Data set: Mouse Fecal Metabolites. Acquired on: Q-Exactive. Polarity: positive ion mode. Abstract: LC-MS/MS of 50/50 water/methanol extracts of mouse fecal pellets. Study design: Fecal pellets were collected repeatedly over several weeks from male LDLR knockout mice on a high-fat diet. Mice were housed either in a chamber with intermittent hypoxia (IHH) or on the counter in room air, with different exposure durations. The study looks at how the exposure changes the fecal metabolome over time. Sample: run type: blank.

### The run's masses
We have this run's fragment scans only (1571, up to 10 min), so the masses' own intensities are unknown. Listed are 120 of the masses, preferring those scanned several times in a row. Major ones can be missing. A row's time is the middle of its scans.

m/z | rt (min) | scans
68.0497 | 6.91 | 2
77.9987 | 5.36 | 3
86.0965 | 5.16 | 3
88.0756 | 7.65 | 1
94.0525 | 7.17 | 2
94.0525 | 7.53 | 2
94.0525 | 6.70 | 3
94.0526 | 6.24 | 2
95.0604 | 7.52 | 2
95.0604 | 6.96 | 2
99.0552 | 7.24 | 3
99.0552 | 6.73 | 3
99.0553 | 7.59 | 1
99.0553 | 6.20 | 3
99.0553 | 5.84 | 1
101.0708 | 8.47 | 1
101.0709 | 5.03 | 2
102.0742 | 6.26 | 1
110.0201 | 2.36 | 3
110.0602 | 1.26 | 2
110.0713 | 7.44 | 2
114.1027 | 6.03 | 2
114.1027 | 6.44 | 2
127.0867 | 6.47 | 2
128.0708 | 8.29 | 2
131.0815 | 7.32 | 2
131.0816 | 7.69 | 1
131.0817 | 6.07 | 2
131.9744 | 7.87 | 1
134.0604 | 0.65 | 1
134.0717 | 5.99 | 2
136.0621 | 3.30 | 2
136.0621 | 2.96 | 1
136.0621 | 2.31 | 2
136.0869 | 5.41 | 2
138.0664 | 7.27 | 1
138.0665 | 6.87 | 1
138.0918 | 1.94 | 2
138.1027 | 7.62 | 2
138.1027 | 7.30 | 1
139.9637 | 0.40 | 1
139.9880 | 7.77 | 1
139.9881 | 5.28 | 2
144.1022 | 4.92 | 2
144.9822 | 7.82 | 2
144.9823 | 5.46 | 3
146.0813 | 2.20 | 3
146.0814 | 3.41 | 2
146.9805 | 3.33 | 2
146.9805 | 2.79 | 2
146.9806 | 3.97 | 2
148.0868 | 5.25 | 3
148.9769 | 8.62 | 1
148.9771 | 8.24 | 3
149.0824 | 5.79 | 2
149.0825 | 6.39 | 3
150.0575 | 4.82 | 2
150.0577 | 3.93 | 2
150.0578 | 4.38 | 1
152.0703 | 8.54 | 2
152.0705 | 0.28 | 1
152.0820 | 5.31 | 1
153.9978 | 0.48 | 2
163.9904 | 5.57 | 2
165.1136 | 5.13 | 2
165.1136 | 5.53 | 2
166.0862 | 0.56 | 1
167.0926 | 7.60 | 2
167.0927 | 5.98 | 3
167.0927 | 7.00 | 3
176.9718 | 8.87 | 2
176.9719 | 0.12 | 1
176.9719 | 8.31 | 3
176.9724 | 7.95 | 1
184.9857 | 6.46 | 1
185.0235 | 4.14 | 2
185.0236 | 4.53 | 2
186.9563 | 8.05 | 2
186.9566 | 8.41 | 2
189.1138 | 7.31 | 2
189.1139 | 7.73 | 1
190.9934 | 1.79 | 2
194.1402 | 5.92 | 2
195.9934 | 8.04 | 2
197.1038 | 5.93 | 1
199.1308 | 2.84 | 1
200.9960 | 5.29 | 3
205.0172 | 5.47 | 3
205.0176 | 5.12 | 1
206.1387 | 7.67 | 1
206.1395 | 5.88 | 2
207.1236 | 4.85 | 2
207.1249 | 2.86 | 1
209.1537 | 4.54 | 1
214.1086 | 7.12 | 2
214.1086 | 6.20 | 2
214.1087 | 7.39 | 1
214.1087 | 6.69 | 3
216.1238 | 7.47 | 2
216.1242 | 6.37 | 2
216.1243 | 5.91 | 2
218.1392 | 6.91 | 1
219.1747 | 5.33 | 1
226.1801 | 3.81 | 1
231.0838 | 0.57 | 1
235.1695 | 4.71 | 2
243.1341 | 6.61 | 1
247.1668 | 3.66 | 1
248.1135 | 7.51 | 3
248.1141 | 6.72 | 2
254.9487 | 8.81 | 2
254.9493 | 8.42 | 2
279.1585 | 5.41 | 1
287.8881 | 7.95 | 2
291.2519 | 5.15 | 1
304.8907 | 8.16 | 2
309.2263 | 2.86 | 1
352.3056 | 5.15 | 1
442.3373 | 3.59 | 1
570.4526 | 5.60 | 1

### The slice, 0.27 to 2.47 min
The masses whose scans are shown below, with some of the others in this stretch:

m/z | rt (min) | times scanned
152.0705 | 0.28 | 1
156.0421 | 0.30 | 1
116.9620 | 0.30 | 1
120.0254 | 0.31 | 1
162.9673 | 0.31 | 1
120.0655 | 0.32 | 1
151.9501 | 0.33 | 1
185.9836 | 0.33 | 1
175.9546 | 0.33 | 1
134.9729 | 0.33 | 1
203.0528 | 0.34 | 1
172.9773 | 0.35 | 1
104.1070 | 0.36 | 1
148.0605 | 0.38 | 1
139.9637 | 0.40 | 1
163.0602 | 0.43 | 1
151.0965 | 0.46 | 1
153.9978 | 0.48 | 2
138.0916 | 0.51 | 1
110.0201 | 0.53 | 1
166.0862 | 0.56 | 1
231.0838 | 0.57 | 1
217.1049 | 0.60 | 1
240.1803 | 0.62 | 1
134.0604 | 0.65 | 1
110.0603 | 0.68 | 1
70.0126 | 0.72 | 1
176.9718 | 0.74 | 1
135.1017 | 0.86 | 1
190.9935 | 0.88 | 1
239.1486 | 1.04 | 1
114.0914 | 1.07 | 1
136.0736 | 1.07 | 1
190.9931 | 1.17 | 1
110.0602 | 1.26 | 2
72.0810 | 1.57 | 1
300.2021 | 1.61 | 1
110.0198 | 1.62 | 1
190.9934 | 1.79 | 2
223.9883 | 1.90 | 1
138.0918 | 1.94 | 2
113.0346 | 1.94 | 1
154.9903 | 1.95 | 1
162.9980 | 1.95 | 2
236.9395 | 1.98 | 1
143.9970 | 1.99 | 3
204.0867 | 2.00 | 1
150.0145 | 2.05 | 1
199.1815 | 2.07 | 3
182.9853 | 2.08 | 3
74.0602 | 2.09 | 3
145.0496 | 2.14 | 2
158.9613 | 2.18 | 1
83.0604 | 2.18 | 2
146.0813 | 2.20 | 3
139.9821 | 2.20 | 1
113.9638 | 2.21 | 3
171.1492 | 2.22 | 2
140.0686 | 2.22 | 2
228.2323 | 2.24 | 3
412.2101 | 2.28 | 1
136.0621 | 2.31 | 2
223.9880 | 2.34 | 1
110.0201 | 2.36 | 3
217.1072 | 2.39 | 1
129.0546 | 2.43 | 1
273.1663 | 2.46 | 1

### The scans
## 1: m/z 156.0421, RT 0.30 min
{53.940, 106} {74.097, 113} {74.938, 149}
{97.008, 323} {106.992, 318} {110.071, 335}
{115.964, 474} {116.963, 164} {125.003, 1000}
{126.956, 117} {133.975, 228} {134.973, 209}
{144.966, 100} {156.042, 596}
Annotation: Ion formula probably C8H7NNaO+. Another ion of the same compound would help confirm this. Some main peaks are unassigned, so the spectrum may be mixed.

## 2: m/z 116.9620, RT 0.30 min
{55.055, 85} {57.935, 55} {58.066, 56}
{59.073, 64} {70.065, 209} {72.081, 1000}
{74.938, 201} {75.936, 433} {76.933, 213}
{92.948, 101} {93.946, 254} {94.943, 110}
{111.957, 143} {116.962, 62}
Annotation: Reads as inorganic or metal-containing ion. This scan alone may not settle the call.

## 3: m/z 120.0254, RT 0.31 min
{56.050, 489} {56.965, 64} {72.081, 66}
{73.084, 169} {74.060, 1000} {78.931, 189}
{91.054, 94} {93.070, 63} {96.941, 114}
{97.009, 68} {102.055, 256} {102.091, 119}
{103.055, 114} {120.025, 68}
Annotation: Reads as inorganic or metal-containing ion. This scan alone may not settle the call.

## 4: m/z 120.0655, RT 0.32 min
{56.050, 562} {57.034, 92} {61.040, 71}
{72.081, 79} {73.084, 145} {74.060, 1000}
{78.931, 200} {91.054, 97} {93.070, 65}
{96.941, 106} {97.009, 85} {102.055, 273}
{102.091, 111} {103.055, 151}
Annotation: [M+H]+ of C4H9NO3; best candidate, uncertain: threonine, CC(O)C(N)C(=O)O. This scan alone may not settle the call.
Chance of each structure for C4H9NO3 [M+H]+: threonine, CC(O)C(N)C(=O)O 60%; something else 40%
Assigned peaks: 56.050: C3H6N+ (loss of CH2O2 + H2O); 57.034: C3H5O+ (loss of CH5NO2); 74.060: C3H8NO+ (loss of CH2O2); 102.055: C4H8NO2+ (loss of H2O)

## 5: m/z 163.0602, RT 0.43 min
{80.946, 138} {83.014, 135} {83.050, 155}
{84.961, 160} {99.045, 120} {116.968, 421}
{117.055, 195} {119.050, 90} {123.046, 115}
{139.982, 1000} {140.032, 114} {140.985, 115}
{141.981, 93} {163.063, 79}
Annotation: Ion formula C6H11O5+; adduct and structure open. Some main peaks are unassigned, so the spectrum may be mixed.

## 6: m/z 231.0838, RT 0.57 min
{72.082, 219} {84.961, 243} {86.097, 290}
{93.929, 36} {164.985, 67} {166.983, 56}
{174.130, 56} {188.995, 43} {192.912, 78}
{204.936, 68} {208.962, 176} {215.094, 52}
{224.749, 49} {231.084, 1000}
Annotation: Small ions: 72.082 C4H10N+.

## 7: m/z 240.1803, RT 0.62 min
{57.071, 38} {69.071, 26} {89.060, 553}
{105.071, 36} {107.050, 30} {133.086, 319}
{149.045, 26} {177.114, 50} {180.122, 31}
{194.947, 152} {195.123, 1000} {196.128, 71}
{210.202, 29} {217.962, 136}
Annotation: Likely formula C10H22O5 ([M+NH4]+, ion C10H26NO5+). Class: Organooxygen compounds.
Chance of each structure for C10H22O5 [M+NH4]+: 3,6,9,12-Tetraoxatetradecan-1-ol, CCOCCOCCOCCOCCO 48%; something else 52%
Assigned peaks: 89.060: C4H9O2+; 177.114: C8H17O4+; 195.123: C8H19O5+ (loss of C2H7N)

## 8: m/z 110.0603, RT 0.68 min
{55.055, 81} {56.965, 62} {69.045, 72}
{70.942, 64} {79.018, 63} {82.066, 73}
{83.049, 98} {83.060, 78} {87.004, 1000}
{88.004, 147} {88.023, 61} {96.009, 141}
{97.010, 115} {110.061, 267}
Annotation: Ion formula C6H8NO+; adduct and structure open. This scan alone may not settle the call. Some main peaks are unassigned, so the spectrum may be mixed.

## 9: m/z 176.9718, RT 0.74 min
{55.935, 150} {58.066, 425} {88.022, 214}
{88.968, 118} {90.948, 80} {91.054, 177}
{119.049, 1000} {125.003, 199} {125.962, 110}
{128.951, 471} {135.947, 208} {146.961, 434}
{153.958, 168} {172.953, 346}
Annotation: Reads as inorganic or metal-containing ion.

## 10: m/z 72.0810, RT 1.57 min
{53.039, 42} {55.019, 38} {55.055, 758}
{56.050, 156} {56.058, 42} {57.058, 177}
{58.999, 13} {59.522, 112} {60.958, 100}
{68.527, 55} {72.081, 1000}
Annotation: Likely formula C4H9N ([M+H]+, ion C4H10N+).
Chance of each structure for C4H9N [M+H]+: Pyrrolidine, C1CCNC1 12%; 2,3-dimethylaziridine, CC1NC1C 4%; 2,2-dimethylaziridine, CC1(C)CN1 4%; butan-2-imine, CCC(C)=N 3%; something else 77%
Assigned peaks: 55.055: C4H7+ (loss of NH3); 56.050: C3H6N+ (loss of CH4); 72.081: precursor

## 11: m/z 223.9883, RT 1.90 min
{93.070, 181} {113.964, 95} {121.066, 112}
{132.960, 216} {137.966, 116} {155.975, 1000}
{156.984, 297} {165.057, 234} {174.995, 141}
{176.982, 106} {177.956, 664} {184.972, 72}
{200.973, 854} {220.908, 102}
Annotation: Reads as inorganic or metal-containing ion.

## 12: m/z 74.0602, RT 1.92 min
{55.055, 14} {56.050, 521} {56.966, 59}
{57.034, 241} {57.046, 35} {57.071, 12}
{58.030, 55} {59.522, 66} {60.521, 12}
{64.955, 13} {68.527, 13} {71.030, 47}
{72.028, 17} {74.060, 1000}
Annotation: Likely formula C3H7NO ([M+H]+, ion C3H8NO+).
Chance of each structure for C3H7NO [M+H]+: Aminoacetone, CC(=O)CN 27%; Propanamide, CCC(N)=O 4%; 3-Aminopropanal, NCCC=O 3%; something else 66%
Assigned peaks: 56.050: C3H6N+ (loss of H2O); 57.034: C3H5O+ (loss of NH3); 58.030: C2H4NO+ (loss of CH4); 74.060: precursor

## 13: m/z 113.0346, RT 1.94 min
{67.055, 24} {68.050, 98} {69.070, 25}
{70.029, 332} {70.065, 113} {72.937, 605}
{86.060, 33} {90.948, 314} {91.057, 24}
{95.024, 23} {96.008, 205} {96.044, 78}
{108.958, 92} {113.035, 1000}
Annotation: Ion formula C4H5N2O2+; adduct and structure open.

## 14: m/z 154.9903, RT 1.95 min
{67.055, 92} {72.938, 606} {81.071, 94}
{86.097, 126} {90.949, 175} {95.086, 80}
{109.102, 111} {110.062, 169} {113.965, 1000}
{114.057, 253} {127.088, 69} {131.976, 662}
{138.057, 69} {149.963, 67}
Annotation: Reads as iron adduct ion (FeC4H7N2O+).

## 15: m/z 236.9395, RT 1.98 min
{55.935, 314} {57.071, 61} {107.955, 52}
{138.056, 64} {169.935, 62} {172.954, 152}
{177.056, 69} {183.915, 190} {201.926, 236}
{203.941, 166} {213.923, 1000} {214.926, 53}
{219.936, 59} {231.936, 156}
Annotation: Reads as inorganic or metal-containing ion.

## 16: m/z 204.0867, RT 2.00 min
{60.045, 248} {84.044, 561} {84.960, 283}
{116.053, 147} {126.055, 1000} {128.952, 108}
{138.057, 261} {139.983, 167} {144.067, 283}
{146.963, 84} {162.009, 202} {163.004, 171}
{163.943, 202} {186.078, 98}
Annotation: [M+H-H2O]+ of C8H15NO6; a weak lead is N-acetylglucosamine, CC(=O)NC1C(O)OC(CO)C(O)C1O or something close to it.
Chance of each structure: N-acetylglucosamine, CC(=O)NC1C(O)OC(CO)C(O)C1O as [M+H-H2O]+ 36%; N-Acetyl-D-Mannosamine, CC(=O)NC(C=O)C(O)C(O)C(O)CO as [M+H-H2O]+ 4%; CC1=NC2C(O1)OC(CO)C(O)C2O as [M+H]+ 3%; something else 57%
Assigned peaks: 60.045: C2H6NO+ (loss of C6H8O4); 84.044: C4H6NO+ (loss of C4H8O4); 126.055: C6H8NO2+ (loss of C2H6O3); 138.057: C7H8NO2+; 144.067: C6H10NO3+ (loss of C2H4O2); 186.078: C8H12NO4+ (loss of H2O)

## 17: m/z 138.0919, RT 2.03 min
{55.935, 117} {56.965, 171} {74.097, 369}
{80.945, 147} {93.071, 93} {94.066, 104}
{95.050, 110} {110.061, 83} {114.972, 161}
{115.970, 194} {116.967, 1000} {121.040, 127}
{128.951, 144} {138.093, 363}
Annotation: Small ions: 94.066 C6H8N+, 93.071 C7H9+, 74.097 C4H12N+.

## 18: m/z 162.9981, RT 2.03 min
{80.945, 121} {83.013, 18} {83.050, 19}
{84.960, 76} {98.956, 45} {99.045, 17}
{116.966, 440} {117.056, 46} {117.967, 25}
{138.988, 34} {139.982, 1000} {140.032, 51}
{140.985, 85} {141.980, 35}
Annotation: Reads as inorganic or metal-containing ion.

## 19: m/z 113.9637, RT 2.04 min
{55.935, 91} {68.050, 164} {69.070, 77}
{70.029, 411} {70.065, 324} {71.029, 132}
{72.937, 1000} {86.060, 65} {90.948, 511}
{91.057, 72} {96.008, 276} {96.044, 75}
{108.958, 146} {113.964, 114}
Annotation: Reads as iron adduct ion (FeC2H4NO+).

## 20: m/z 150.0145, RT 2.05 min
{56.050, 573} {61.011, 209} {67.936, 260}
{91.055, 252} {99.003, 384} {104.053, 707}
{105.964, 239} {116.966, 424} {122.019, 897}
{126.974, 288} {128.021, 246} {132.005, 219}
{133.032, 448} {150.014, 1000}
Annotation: Precursor loses CO to 122.019.

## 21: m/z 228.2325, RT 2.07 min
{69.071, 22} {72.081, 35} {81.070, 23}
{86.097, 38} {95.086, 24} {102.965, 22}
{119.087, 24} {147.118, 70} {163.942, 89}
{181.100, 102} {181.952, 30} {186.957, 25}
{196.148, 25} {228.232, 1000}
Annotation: Ion formula probably C14H30NO+. This scan alone may not settle the call.

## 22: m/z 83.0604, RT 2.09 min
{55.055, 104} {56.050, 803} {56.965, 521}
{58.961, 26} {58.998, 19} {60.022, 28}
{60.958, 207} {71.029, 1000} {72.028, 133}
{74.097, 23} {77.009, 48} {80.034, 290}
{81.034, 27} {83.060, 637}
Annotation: Ion formula C4H7N2+; adduct and structure open. This scan alone may not settle the call. Some main peaks are unassigned, so the spectrum may be mixed.

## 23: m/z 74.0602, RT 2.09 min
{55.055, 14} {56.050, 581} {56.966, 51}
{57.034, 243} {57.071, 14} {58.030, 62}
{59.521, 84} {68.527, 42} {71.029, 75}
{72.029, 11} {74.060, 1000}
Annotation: Likely formula C3H7NO ([M+H]+, ion C3H8NO+).
Chance of each structure for C3H7NO [M+H]+: Aminoacetone, CC(=O)CN 27%; Propanamide, CCC(N)=O 4%; 3-Aminopropanal, NCCC=O 3%; something else 66%
Assigned peaks: 56.050: C3H6N+ (loss of H2O); 57.034: C3H5O+ (loss of NH3); 58.030: C2H4NO+ (loss of CH4); 74.060: precursor

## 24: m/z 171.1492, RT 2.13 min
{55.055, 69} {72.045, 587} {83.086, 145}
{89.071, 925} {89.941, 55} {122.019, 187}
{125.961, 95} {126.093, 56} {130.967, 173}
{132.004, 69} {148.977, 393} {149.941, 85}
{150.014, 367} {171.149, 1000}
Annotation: [M+H]+ of C9H18N2O; best candidate, uncertain: 3-Cyclohexyl-1,1-dimethylurea, CN(C)C(=O)NC1CCCCC1.
Chance of each structure for C9H18N2O [M+H]+: 3-Cyclohexyl-1,1-dimethylurea, CN(C)C(=O)NC1CCCCC1 62%; something else 38%
Assigned peaks: 55.055: C4H7+ (loss of C5H12N2O); 72.045: C3H6NO+ (loss of C6H13N); 83.086: C6H11+ (loss of C3H8N2O); 89.071: C3H9N2O+ (loss of C6H10); 126.093: C7H12NO+ (loss of C2H7N); 171.149: precursor

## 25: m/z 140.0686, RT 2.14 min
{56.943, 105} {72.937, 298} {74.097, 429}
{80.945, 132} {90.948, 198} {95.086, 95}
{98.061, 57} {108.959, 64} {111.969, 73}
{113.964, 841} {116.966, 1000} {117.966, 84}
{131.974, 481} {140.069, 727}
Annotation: Reads as inorganic or metal-containing ion. This scan alone may not settle the call.

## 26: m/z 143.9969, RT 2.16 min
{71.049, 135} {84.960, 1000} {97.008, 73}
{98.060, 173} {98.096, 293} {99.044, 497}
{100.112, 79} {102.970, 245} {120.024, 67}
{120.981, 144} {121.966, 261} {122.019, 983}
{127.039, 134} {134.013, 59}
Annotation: Reads as inorganic or metal-containing ion. This scan alone may not settle the call.

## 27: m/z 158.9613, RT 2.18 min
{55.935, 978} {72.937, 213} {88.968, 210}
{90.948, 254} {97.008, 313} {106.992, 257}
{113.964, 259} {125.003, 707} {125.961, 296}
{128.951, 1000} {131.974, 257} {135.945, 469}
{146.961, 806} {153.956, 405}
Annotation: Reads as salt cluster ion.

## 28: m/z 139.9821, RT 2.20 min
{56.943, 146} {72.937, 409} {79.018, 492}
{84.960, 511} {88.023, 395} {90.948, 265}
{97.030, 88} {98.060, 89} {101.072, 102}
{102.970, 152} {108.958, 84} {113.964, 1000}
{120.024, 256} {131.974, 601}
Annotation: Reads as inorganic or metal-containing ion.

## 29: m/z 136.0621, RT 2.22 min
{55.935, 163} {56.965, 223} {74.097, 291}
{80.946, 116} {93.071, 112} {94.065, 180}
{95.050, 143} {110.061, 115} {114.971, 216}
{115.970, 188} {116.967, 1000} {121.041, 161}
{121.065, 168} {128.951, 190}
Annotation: Ion formula probably C5H6N5+. This spectrum alone may not be enough to confirm it. Some main peaks are unassigned, so the spectrum may be mixed.

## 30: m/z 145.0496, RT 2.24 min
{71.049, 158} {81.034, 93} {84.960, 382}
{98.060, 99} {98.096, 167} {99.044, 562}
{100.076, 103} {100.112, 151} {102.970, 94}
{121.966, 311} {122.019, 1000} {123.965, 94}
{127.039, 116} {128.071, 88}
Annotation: Ion formula C6H9O4+; adduct and structure open. Some main peaks are unassigned, so the spectrum may be mixed.

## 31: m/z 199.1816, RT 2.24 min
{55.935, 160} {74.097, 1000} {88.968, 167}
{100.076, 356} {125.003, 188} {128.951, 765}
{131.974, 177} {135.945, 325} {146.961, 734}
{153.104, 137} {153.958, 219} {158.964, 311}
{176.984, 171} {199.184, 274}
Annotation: Likely formula C11H22N2O ([M+H]+, ion C11H23N2O+). Some main peaks are unassigned, so the spectrum may be mixed.

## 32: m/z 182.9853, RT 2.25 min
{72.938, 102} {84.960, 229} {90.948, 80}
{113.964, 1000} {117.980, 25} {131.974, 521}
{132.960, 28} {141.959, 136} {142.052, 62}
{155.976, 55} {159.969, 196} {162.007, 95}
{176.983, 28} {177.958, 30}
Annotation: Reads as inorganic or metal-containing ion.

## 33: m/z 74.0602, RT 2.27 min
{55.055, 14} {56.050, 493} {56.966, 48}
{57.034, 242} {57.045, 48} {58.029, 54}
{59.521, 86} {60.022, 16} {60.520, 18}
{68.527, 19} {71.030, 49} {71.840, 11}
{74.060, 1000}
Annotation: Likely formula C3H7NO ([M+H]+, ion C3H8NO+).
Chance of each structure for C3H7NO [M+H]+: Aminoacetone, CC(=O)CN 42%; Acetone oxime, CC(C)=NO 6%; N-Methylacetamide, CNC(C)=O 3%; 3-Aminopropanal, NCCC=O 3%; something else 46%
Assigned peaks: 56.050: C3H6N+ (loss of H2O); 57.034: C3H5O+ (loss of NH3); 58.029: C2H4NO+ (loss of CH4); 74.060: precursor

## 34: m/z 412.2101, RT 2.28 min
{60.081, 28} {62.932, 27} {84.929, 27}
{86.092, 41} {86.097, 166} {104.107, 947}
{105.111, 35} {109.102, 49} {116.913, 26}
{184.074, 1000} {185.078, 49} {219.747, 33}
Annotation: A weak lead: LPC 9:1;O, C17H34NO8P, [M+H]+.
Assigned peaks: 86.097: C5H12N+; 104.107: C5H14NO+; 109.102: C8H13+; 184.074: C5H15NO4P+

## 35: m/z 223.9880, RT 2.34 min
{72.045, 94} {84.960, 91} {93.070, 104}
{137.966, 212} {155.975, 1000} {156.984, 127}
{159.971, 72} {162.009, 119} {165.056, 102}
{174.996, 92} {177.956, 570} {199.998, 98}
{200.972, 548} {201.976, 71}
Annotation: Reads as inorganic or metal-containing ion.

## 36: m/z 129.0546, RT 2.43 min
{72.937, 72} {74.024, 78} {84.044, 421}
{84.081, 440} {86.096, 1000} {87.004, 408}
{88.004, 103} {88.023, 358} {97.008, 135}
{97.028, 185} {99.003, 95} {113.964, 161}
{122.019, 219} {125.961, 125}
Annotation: Precursor loses CH4O to 97.028. Small ions: 74.024 C2H4NO2+.

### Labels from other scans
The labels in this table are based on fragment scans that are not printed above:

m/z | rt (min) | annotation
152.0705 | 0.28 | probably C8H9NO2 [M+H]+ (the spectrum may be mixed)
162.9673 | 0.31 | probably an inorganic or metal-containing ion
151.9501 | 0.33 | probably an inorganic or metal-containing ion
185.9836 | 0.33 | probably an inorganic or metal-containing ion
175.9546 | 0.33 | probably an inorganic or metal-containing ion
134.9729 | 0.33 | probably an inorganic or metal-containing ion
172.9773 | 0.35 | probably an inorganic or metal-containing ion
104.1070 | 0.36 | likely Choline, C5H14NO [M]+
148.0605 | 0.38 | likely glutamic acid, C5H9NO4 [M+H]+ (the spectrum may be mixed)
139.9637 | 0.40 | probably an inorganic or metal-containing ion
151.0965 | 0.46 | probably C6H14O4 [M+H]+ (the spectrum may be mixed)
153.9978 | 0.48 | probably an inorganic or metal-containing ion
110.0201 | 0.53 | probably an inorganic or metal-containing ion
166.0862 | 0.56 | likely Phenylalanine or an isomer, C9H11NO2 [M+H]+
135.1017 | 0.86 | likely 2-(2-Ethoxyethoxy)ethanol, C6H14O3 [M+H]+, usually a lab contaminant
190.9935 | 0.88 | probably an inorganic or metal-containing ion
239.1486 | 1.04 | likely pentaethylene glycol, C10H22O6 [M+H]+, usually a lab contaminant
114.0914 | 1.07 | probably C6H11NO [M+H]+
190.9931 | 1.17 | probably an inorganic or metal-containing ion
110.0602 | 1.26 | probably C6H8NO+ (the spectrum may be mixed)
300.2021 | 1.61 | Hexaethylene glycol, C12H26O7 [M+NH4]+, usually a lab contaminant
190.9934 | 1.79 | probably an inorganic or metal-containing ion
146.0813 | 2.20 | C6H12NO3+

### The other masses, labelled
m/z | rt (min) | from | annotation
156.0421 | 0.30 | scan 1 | tentatively C8H7NNaO+ (the spectrum may be mixed)
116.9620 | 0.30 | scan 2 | probably an inorganic or metal-containing ion
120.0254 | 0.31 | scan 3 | probably an inorganic or metal-containing ion
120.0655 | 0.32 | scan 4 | tentatively threonine, C4H9NO3 [M+H]+
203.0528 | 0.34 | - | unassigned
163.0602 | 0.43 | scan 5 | probably C6H11O5+ (the spectrum may be mixed)
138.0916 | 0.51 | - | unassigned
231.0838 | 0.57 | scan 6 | unassigned
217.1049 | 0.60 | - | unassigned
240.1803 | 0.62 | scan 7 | probably C10H22O5 [M+NH4]+
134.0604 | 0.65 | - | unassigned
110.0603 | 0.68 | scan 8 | probably C6H8NO+ (the spectrum may be mixed)
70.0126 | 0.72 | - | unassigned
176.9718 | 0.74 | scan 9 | probably an inorganic or metal-containing ion
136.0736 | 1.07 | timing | probably [M+Na]+ of the molecule that gives 114.0914 (C6H11NO)
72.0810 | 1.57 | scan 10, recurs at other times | probably C4H9N [M+H]+ (perhaps background, or a peak's tail)
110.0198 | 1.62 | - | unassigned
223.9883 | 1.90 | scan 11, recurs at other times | probably an inorganic or metal-containing ion (perhaps background, or a peak's tail)
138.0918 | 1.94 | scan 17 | unassigned
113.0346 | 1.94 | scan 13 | probably C4H5N2O2+
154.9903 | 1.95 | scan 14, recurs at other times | probably an iron adduct ion (perhaps background, or a peak's tail)
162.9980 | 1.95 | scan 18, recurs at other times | probably an inorganic or metal-containing ion (perhaps background, or a peak's tail)
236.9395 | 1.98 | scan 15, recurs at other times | probably an inorganic or metal-containing ion (perhaps background, or a peak's tail)
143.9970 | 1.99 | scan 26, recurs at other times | probably an inorganic or metal-containing ion (perhaps background, or a peak's tail)
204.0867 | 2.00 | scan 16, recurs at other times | tentatively N-acetylglucosamine or an isomer, C8H15NO6 [M+H-H2O]+ (perhaps background, or a peak's tail)
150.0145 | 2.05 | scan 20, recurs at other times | unassigned (perhaps background, or a peak's tail)
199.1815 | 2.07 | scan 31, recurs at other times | probably C11H22N2O [M+H]+ (the spectrum may be mixed) (perhaps background, or a peak's tail)
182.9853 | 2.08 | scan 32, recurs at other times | probably an inorganic or metal-containing ion (perhaps background, or a peak's tail)
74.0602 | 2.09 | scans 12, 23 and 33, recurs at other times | probably C3H7NO [M+H]+ (perhaps background, or a peak's tail)
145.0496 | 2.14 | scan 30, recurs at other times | probably C6H9O4+ (the spectrum may be mixed) (perhaps background, or a peak's tail)
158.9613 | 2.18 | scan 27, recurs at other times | probably a salt cluster ion (perhaps background, or a peak's tail)
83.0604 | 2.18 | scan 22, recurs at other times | probably C4H7N2+ (the spectrum may be mixed) (perhaps background, or a peak's tail)
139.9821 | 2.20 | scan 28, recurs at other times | probably an inorganic or metal-containing ion (perhaps background, or a peak's tail)
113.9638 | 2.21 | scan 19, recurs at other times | probably an iron adduct ion (perhaps background, or a peak's tail)
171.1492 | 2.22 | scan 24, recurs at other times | tentatively 3-Cyclohexyl-1,1-dimethylurea, C9H18N2O [M+H]+ (perhaps background, or a peak's tail)
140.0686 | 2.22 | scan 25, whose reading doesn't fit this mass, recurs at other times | unassigned (perhaps background, or a peak's tail)
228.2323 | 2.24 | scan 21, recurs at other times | tentatively C14H30NO+ (perhaps background, or a peak's tail)
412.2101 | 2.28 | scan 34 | tentatively LPC 9:1;O, C17H34NO8P [M+H]+
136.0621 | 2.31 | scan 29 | tentatively C5H6N5+ (the spectrum may be mixed)
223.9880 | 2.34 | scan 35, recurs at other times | probably an inorganic or metal-containing ion (perhaps background, or a peak's tail)
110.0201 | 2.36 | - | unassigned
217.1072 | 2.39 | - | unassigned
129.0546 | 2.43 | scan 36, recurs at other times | unassigned (perhaps background, or a peak's tail)
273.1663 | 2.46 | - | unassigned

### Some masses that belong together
- At 1.07 min, 2 masses probably come from one molecule, C6H11NO: 114.0914 [M+H]+ and 136.0736 [M+Na]+.